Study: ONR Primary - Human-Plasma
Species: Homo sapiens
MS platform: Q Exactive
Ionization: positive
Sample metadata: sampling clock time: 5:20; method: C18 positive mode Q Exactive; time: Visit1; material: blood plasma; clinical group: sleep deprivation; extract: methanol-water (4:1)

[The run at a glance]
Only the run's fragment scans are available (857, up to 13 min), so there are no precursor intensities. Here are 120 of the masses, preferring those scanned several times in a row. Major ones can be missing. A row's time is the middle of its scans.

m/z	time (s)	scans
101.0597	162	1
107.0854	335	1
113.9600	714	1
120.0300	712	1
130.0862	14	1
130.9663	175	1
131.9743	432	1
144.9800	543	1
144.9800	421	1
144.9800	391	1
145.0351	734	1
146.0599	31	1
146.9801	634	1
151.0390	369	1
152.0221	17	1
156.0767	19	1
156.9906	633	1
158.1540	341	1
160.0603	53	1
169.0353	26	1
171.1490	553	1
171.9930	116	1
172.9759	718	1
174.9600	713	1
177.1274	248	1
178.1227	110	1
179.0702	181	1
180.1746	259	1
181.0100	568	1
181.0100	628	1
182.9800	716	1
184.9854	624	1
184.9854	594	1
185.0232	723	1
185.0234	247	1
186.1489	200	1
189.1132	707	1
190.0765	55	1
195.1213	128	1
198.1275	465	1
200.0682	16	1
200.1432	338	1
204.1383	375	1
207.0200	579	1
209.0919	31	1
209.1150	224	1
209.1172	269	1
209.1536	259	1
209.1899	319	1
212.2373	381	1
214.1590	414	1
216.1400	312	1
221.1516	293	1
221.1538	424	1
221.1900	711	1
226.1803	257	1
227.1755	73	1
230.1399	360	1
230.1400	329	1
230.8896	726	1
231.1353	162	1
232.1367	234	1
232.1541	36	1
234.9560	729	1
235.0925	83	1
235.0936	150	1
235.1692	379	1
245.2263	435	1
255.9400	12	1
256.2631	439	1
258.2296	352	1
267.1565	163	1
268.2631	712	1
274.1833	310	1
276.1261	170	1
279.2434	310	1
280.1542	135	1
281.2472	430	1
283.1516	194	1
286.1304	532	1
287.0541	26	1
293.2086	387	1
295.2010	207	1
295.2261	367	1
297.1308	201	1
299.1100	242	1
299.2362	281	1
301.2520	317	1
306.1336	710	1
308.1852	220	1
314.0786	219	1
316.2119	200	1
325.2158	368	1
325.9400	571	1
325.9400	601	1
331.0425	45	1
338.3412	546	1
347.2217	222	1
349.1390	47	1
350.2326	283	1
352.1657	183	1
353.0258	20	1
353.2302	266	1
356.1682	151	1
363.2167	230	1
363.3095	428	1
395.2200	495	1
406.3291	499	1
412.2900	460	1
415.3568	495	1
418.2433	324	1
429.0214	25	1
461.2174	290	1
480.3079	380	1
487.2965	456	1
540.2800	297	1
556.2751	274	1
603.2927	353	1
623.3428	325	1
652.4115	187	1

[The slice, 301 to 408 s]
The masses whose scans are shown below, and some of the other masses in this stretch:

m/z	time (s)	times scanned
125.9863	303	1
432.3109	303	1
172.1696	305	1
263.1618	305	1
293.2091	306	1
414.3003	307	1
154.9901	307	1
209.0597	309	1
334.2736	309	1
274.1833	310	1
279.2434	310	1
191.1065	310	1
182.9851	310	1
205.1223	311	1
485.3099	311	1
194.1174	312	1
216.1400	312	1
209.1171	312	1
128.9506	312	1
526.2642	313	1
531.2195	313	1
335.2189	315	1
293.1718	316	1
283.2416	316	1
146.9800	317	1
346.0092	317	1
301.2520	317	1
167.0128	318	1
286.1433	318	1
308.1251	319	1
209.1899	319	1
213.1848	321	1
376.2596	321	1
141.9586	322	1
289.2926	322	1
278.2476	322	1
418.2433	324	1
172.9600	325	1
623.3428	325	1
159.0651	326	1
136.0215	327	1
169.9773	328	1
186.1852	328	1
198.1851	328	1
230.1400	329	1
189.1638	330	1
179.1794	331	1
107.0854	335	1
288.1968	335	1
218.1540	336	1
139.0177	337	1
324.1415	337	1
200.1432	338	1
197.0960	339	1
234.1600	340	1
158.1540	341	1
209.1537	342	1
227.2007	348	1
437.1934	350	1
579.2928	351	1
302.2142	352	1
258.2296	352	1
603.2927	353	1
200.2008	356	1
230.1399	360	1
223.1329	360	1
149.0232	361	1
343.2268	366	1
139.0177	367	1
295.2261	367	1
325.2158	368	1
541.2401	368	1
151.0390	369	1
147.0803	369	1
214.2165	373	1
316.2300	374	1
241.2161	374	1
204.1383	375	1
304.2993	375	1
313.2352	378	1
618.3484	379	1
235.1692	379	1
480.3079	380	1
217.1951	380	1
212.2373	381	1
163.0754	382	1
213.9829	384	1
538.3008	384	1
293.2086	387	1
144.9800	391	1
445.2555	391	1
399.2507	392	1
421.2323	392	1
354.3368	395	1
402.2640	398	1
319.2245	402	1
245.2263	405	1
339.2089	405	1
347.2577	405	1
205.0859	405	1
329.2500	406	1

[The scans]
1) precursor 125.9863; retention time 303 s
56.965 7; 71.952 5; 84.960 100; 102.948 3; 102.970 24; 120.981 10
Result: Probably not a sample metabolite as such: calcium adduct ion, CaC3H4NO2+.

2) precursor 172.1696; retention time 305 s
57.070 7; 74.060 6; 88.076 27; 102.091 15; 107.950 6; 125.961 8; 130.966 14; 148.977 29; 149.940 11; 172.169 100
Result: Ion C10H22NO+, likely [M+H]+ of C10H21NO; structure open.

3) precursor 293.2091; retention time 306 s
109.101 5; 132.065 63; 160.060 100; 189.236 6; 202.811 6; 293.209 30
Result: Not annotated.

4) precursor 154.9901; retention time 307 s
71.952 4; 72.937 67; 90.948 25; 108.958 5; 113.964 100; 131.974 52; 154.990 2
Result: Likely inorganic or metal-containing ion.

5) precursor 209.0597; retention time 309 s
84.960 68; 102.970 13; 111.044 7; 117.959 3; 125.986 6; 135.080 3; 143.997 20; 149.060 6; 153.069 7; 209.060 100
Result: Probably not a sample metabolite as such: calcium adduct ion, CaC8H13N2O2+.

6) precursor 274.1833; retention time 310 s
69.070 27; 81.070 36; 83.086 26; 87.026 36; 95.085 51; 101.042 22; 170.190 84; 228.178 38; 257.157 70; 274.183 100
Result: Tentatively 2-decyl-1,3-thiazolidine-4-carboxylic acid, CCCCCCCCCCC1NC(C(=O)O)CS1 or a related isomer (C14H27NO2S, [M+H]+). Class: Carboxylic acids and derivatives.
Fragment ions:
- 69.070 = C5H9+
- 81.070 = C6H9+
- 83.086 = C6H11+
- 87.026 = C4H7S+
- 95.085 = C7H11+
- 101.042 = C5H9S+
- 170.190 = C11H24N+
- 228.178 = C13H26NS+ (CH2O2 lost)
- 257.157 = C14H25O2S+ (NH3 lost)
- 274.183 = precursor

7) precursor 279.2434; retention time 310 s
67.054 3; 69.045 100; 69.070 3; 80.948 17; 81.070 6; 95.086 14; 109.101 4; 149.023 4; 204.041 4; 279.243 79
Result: Candidate ion formulas, none certain: C17H31N2O+ 0.58. Top candidate: [M+H]+ of C17H30N2O. Assuming C17H31N2O+: peaks explained: 109.101 C8H13+, 95.086 C7H11+, 81.070 C6H9+, 69.045 C3H5N2+.

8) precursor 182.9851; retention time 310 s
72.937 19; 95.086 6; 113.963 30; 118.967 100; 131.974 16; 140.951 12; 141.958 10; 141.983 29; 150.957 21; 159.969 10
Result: Likely inorganic or metal-containing ion.

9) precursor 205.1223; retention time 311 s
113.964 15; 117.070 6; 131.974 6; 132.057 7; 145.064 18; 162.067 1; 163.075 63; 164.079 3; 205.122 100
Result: Best ion formula, uncertain: C13H17O2+.
Fragment ions:
- 117.070 = C9H9+ (C4H8O2 lost)
- 132.057 = C9H8O+•
- 145.064 = C10H9O+ (C3H8O lost)
- 163.075 = C10H11O2+ (C3H6 lost)
- 205.122 = precursor

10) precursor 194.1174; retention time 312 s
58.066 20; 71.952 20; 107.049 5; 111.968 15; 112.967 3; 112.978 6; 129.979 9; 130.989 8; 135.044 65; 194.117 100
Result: Ion C11H16NO2+, likely [M]+ of C11H16NO2; structure open.
Fragment ions:
- 58.066 = C3H8N+
- 107.049 = C7H7O+ (C4H9NO lost)
- 135.044 = C8H7O2+ (C3H9N lost)
- 194.117 = precursor
Possible structures for C11H16NO2 [M]+ (probability):
- (4-carboxyphenyl)methyl-trimethylazanium, C[N+](C)(C)Cc1ccc(C(=O)O)cc1, p=0.48
- (3-carboxyphenyl)methyl-trimethylazanium, C[N+](C)(C)Cc1cccc(C(=O)O)c1, p=0.03
- not listed, p=0.49

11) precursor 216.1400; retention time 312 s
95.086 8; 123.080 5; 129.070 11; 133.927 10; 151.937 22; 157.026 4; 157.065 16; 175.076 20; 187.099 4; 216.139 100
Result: Precursor loses C3H9N to 157.065. Fragments with one fitting formula: 123.080 C8H11O+, 95.086 C7H11+.

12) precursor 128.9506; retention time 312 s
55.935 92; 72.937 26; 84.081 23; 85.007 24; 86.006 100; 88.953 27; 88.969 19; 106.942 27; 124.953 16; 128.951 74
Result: Likely inorganic or metal-containing ion.

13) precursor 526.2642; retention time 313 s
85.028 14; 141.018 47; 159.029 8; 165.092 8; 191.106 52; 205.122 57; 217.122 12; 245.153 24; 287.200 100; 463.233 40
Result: Ion C26H40NO10+, likely [M+NH4]+ of C26H36O10; structure open. Class: Prenol lipids.
Fragment ions:
- 85.028 = C4H5O2+
- 141.018 = C6H5O4+
- 159.029 = C6H7O5+
- 165.092 = C10H13O2+
- 191.106 = C12H15O2+
- 205.122 = C13H17O2+
- 217.122 = C14H17O2+
- 245.153 = C16H21O2+
- 287.200 = C19H27O2+
- 463.233 = C25H35O8+ (CH5NO2 lost)

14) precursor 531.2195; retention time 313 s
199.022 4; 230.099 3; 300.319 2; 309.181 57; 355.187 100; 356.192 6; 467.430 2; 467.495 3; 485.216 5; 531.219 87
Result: Comes out with scan 13, and the two masses fit one molecule, C26H36O10, as [M+NH4]+ there and [M+Na]+ here. The ion is then C26H36NaO10+.
Fragment ions:
- 199.022 = C6H8NaO6+
- 309.181 = C19H26NaO2+
- 355.187 = C20H28NaO4+
- 531.219 = precursor

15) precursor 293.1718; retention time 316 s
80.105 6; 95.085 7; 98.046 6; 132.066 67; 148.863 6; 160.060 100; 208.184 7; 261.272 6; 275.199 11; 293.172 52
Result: Fragments with one fitting formula: 132.066 C5H10NO3+, 95.085 C7H11+.

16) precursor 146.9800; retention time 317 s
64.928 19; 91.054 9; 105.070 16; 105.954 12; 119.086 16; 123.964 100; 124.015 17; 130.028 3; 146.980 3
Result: Likely inorganic or metal-containing ion. A better scan would help confirm this.

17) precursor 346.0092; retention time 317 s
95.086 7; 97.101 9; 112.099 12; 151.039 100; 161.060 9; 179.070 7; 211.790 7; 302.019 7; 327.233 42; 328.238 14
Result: Fragments with one fitting formula: 97.101 C7H13+, 95.086 C7H11+.

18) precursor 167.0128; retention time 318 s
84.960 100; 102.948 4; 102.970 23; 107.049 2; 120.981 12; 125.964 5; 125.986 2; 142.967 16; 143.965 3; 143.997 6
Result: Likely inorganic or metal-containing ion.

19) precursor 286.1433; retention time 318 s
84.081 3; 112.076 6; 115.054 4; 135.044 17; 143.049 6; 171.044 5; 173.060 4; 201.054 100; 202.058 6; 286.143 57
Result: Neutral formula C17H19NO3 ([M+H]+); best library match Piperine, SMILES O=C(C=CC=Cc1ccc2c(c1)OCO2)N1CCCCC1. Belongs to Alkaloids and derivatives.
Fragment ions:
- 84.081 = C5H10N+ tetrahydropyridinium (piperidine type)
- 112.076 = C6H10NO+ (*C(=O)N1CCCCC1)
- 115.054 = C9H7+
- 135.044 = C8H7O2+
- 143.049 = C10H7O+
- 171.044 = C11H7O2+
- 173.060 = C11H9O2+ (*C=CC=Cc1ccc2c(c1)OCO2)
- 201.054 = C12H9O3+ (*C(=O)C=CC=Cc1ccc2c(c1)OCO2)
- 286.143 = precursor

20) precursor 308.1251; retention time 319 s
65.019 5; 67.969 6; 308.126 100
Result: Comes out with scan 19, and together they fit one molecule, C17H19NO3, as [M+H]+ there and [M+Na]+ here. The ion is then C17H19NNaO3+.

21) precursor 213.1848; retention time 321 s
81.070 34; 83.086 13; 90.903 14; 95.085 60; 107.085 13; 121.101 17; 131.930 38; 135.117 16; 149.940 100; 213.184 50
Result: Ion C13H25O2+, likely [M+H]+ of C13H24O2; structure open.

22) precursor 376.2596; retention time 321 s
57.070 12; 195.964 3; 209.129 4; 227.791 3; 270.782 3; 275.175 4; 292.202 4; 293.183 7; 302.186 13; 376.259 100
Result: Likely CC(C)(C)C(=O)Nc1cc(NC(=O)C(C)(C)C)cc(NC(=O)C(C)(C)C)c1 (C21H33N3O3, [M+H]+).
Fragment ions:
- 57.070 = C4H9+ (*C(C)(C)C)
- 209.129 = C11H17N2O2+
- 275.175 = C16H23N2O2+ (*c1cc(NC(=O)C(C)(C)C)cc(NC(=O)C(C)(C)C)c1)
- 292.202 = C16H26N3O2+ (*Nc1cc(NC(=O)C(C)(C)C)cc(NC(=O)C(C)(C)C)c1)
- 302.186 = C17H24N3O2+ (C4H10O lost)
- 376.259 = precursor
Possible structures for C21H33N3O3 [M+H]+ (probability):
- CC(C)(C)C(=O)Nc1cc(NC(=O)C(C)(C)C)cc(NC(=O)C(C)(C)C)c1, p=0.72
- not listed, p=0.28

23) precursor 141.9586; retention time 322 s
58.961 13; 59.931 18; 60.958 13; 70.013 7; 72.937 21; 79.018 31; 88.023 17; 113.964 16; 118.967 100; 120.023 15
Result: Likely inorganic or metal-containing ion.

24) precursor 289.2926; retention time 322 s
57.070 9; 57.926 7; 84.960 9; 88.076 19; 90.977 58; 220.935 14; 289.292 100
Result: Fragments with one fitting formula: 88.076 C4H10NO+, 57.070 C4H9+.

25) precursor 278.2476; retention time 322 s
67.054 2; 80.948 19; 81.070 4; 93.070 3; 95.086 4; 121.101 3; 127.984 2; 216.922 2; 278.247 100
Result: Ion formula C18H32NO+; adduct and structure open. A better scan would help confirm this.

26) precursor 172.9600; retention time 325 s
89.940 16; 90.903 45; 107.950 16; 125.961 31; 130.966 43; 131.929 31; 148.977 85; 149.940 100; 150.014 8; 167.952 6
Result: Likely inorganic or metal-containing ion.

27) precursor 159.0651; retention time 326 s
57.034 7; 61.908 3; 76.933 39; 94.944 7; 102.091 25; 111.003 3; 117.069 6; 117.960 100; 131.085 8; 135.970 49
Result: Likely inorganic or metal-containing ion. A better scan would help confirm this.

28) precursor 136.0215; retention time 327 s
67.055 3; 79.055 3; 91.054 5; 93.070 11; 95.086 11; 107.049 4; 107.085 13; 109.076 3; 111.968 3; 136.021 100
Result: Best ion formula, uncertain: C7H6NS+.

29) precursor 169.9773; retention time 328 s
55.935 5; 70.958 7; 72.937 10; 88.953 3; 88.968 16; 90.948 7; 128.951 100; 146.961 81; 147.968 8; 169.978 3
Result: Likely inorganic or metal-containing ion.

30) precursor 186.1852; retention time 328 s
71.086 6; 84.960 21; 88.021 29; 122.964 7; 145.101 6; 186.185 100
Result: Best ion formula, uncertain: C11H24NO+.

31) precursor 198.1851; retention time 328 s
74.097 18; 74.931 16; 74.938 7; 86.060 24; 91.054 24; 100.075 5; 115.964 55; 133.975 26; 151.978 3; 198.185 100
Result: Best ion formula, uncertain: C12H24NO+.

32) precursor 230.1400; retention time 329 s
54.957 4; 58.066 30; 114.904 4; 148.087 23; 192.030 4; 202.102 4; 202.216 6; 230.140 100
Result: Ion C12H16N5+, likely [M+H]+ of C12H15N5; structure open. A better scan would help confirm this.
Fragment ions:
- 58.066 = C3H8N+
- 148.087 = C8H10N3+ (C4H6N2 lost)
- 230.140 = precursor

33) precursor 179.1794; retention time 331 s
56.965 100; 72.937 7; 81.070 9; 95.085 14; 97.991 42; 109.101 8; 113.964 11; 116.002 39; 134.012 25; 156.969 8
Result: Ion formula C13H23+; adduct and structure open. Much of the strong signal is not assigned to this ion.

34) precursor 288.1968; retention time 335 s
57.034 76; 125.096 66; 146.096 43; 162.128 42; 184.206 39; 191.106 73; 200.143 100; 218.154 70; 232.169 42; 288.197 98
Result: Best ion formula, uncertain: C18H26NO2+.
Fragment ions:
- 57.034 = C3H5O+
- 125.096 = C8H13O+
- 146.096 = C10H12N+
- 162.128 = C11H16N+
- 191.106 = C12H15O2+ (C6H11N lost)
- 200.143 = C14H18N+ (C4H8O2 lost)
- 218.154 = C14H20NO+ (C4H6O lost)
- 232.169 = C15H22NO+ (C3H4O lost)
- 288.197 = precursor

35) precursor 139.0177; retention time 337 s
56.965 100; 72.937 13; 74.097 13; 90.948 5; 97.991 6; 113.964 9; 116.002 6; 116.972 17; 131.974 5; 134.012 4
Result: Likely inorganic or metal-containing ion.

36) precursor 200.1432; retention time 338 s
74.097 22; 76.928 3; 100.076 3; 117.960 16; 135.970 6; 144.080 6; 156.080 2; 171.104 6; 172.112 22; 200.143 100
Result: Ion formula C14H18N+; adduct and structure open. A better scan would help confirm this.
Fragment ions:
- 74.097 = C4H12N+
- 144.080 = C10H10N+ (C4H8 lost)
- 156.080 = C11H10N+ (C3H8 lost)
- 171.104 = C12H13N+•
- 172.112 = C12H14N+ (C2H4 lost)
- 200.143 = precursor

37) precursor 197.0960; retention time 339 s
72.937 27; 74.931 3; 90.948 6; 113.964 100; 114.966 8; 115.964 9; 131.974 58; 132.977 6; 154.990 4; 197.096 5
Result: Ion formula C14H13O+; adduct and structure open. Possibly formed in the source. Much of the strong signal is not assigned to this ion.

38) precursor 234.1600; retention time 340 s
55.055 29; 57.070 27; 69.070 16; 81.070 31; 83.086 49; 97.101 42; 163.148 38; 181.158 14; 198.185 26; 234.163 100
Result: Candidate ion formulas, none certain: C13H20N3O+ 0.50. Fragments with one fitting formula: 163.148 C12H19+, 97.101 C7H13+, 83.086 C6H11+, 81.070 C6H9+, 69.070 C5H9+, 57.070 C4H9+, 55.055 C4H7+.

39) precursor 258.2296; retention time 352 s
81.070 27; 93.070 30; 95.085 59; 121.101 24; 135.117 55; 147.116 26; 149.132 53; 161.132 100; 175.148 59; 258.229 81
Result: Best ion formula, uncertain: C19H29+. The selected precursor is its M+1 isotope peak.

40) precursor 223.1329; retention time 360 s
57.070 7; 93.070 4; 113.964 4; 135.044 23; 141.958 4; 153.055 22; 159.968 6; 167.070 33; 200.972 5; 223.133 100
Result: Ion C13H19O3+, likely [M+H]+ of C13H18O3; structure open.
Fragment ions:
- 57.070 = C4H9+
- 93.070 = C7H9+
- 135.044 = C8H7O2+ (C5H12O lost)
- 153.055 = C8H9O3+ (C5H10 lost)
- 167.070 = C9H11O3+ (C4H8 lost)
- 223.133 = precursor

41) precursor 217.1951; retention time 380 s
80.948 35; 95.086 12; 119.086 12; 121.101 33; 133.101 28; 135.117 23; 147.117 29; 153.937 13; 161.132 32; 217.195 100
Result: Ion formula C16H25+; adduct and structure open.
Fragment ions:
- 95.086 = C7H11+
- 119.086 = C9H11+ (C7H14 lost)
- 121.101 = C9H13+ (C7H12 lost)
- 133.101 = C10H13+ (C6H12 lost)
- 135.117 = C10H15+ (C6H10 lost)
- 147.117 = C11H15+ (C5H10 lost)
- 161.132 = C12H17+ (C4H8 lost)
- 217.195 = precursor

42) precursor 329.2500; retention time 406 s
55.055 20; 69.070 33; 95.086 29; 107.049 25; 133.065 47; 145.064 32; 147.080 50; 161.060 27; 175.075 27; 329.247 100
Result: Best ion formula, uncertain: C22H33O2+.
Fragment ions:
- 55.055 = C4H7+
- 69.070 = C5H9+
- 95.086 = C7H11+
- 107.049 = C7H7O+
- 133.065 = C9H9O+
- 145.064 = C10H9O+
- 147.080 = C10H11O+
- 161.060 = C10H9O2+
- 175.075 = C11H11O2+
- 329.247 = precursor

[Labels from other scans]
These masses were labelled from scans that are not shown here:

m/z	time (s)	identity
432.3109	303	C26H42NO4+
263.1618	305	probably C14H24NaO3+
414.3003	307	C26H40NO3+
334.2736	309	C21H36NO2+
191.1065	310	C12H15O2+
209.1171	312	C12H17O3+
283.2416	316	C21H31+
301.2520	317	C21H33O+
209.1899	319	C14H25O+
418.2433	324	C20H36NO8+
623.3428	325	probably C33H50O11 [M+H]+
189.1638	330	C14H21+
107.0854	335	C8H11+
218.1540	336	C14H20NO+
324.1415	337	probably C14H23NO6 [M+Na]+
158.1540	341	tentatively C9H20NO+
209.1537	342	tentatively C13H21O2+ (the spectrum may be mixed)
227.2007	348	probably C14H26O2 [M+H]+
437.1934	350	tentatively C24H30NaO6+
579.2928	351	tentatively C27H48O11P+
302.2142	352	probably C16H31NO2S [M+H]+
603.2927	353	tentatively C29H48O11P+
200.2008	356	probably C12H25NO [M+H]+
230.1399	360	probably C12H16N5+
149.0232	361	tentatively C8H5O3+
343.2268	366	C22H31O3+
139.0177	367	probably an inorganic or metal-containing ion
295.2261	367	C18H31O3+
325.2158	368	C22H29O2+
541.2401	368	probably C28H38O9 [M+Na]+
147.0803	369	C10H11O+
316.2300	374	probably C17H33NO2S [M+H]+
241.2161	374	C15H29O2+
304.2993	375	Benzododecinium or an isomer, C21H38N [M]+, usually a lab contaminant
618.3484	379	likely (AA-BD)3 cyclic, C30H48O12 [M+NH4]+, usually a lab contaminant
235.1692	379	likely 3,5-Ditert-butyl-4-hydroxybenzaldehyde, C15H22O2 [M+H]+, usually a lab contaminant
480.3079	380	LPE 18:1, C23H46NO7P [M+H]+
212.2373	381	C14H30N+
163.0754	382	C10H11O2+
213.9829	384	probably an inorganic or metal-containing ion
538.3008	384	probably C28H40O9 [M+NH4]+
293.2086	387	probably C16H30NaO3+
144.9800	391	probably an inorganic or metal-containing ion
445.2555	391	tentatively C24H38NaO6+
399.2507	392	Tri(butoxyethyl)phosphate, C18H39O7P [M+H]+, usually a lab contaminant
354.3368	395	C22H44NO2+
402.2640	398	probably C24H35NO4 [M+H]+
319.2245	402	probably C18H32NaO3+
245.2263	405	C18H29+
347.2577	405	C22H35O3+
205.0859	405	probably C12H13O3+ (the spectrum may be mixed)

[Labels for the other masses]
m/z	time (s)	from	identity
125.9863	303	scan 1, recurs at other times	probably a calcium adduct ion (perhaps background, or a peak's tail)
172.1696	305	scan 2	probably C10H21NO [M+H]+
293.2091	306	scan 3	unlabelled
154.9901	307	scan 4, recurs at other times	probably an inorganic or metal-containing ion (perhaps background, or a peak's tail)
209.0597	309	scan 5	probably a calcium adduct ion
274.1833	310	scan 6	tentatively 2-decyl-1,3-thiazolidine-4-carboxylic acid or an isomer, C14H27NO2S [M+H]+
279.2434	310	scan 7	unlabelled
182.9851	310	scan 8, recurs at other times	probably an inorganic or metal-containing ion (perhaps background, or a peak's tail)
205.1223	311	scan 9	tentatively C13H17O2+
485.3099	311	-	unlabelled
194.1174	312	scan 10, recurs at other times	probably C11H16NO2 [M]+ (perhaps background, or a peak's tail)
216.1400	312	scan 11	unlabelled
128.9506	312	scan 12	probably an inorganic or metal-containing ion
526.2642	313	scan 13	probably C26H36O10 [M+NH4]+
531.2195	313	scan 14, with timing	probably [M+Na]+ of the molecule that gives 526.2642 (C26H36O10)
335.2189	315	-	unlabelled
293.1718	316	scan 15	unlabelled
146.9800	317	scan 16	probably an inorganic or metal-containing ion
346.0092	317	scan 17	unlabelled
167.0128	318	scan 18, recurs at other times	probably an inorganic or metal-containing ion (perhaps background, or a peak's tail)
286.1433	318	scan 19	putatively Piperine, C17H19NO3 [M+H]+
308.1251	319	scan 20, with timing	probably [M+Na]+ of the molecule that gives 286.1433 (putatively Piperine)
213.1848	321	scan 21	probably C13H24O2 [M+H]+
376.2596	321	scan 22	likely CC(C)(C)C(=O)Nc1cc(NC(=O)C(C)(C)C)cc(NC(=O)C(C)(C)C)c1, C21H33N3O3 [M+H]+, usually a lab contaminant
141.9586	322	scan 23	probably an inorganic or metal-containing ion
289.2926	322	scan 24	unlabelled
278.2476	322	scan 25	probably C18H32NO+
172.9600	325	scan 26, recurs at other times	probably an inorganic or metal-containing ion (perhaps background, or a peak's tail)
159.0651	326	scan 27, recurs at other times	probably an inorganic or metal-containing ion (perhaps background, or a peak's tail)
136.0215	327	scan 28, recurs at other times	tentatively C7H6NS+ (perhaps background, or a peak's tail)
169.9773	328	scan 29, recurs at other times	probably an inorganic or metal-containing ion (perhaps background, or a peak's tail)
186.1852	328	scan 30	tentatively C11H24NO+
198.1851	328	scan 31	tentatively C12H24NO+
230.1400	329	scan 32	probably C12H15N5 [M+H]+
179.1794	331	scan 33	probably C13H23+ (the spectrum may be mixed)
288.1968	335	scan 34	tentatively C18H26NO2+
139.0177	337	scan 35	probably an inorganic or metal-containing ion
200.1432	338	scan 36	probably C14H18N+
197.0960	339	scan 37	probably C14H13O+ (the spectrum may be mixed)
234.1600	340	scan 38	unlabelled
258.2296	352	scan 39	perhaps an isotope peak of C19H29+
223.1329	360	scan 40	probably C13H18O3 [M+H]+
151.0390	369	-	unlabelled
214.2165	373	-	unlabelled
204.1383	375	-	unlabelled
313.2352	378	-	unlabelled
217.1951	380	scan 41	C16H25+
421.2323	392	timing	probably [M+Na]+ of the molecule that gives 399.2507 (Tri(butoxyethyl)phosphate), usually a lab contaminant
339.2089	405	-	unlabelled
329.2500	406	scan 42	tentatively C22H33O2+

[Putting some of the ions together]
- At 313 s, 2 masses probably come from one molecule, C26H36O10: 526.2642 [M+NH4]+ and 531.2195 [M+Na]+.
- At 318 s, 2 masses probably come from one molecule, putatively Piperine (C17H19NO3): 286.1433 [M+H]+ and 308.1251 [M+Na]+.
- At 392 s, 2 masses probably come from one molecule, Tri(butoxyethyl)phosphate (C18H39O7P), usually a lab contaminant: 399.2507 [M+H]+ and 421.2323 [M+Na]+.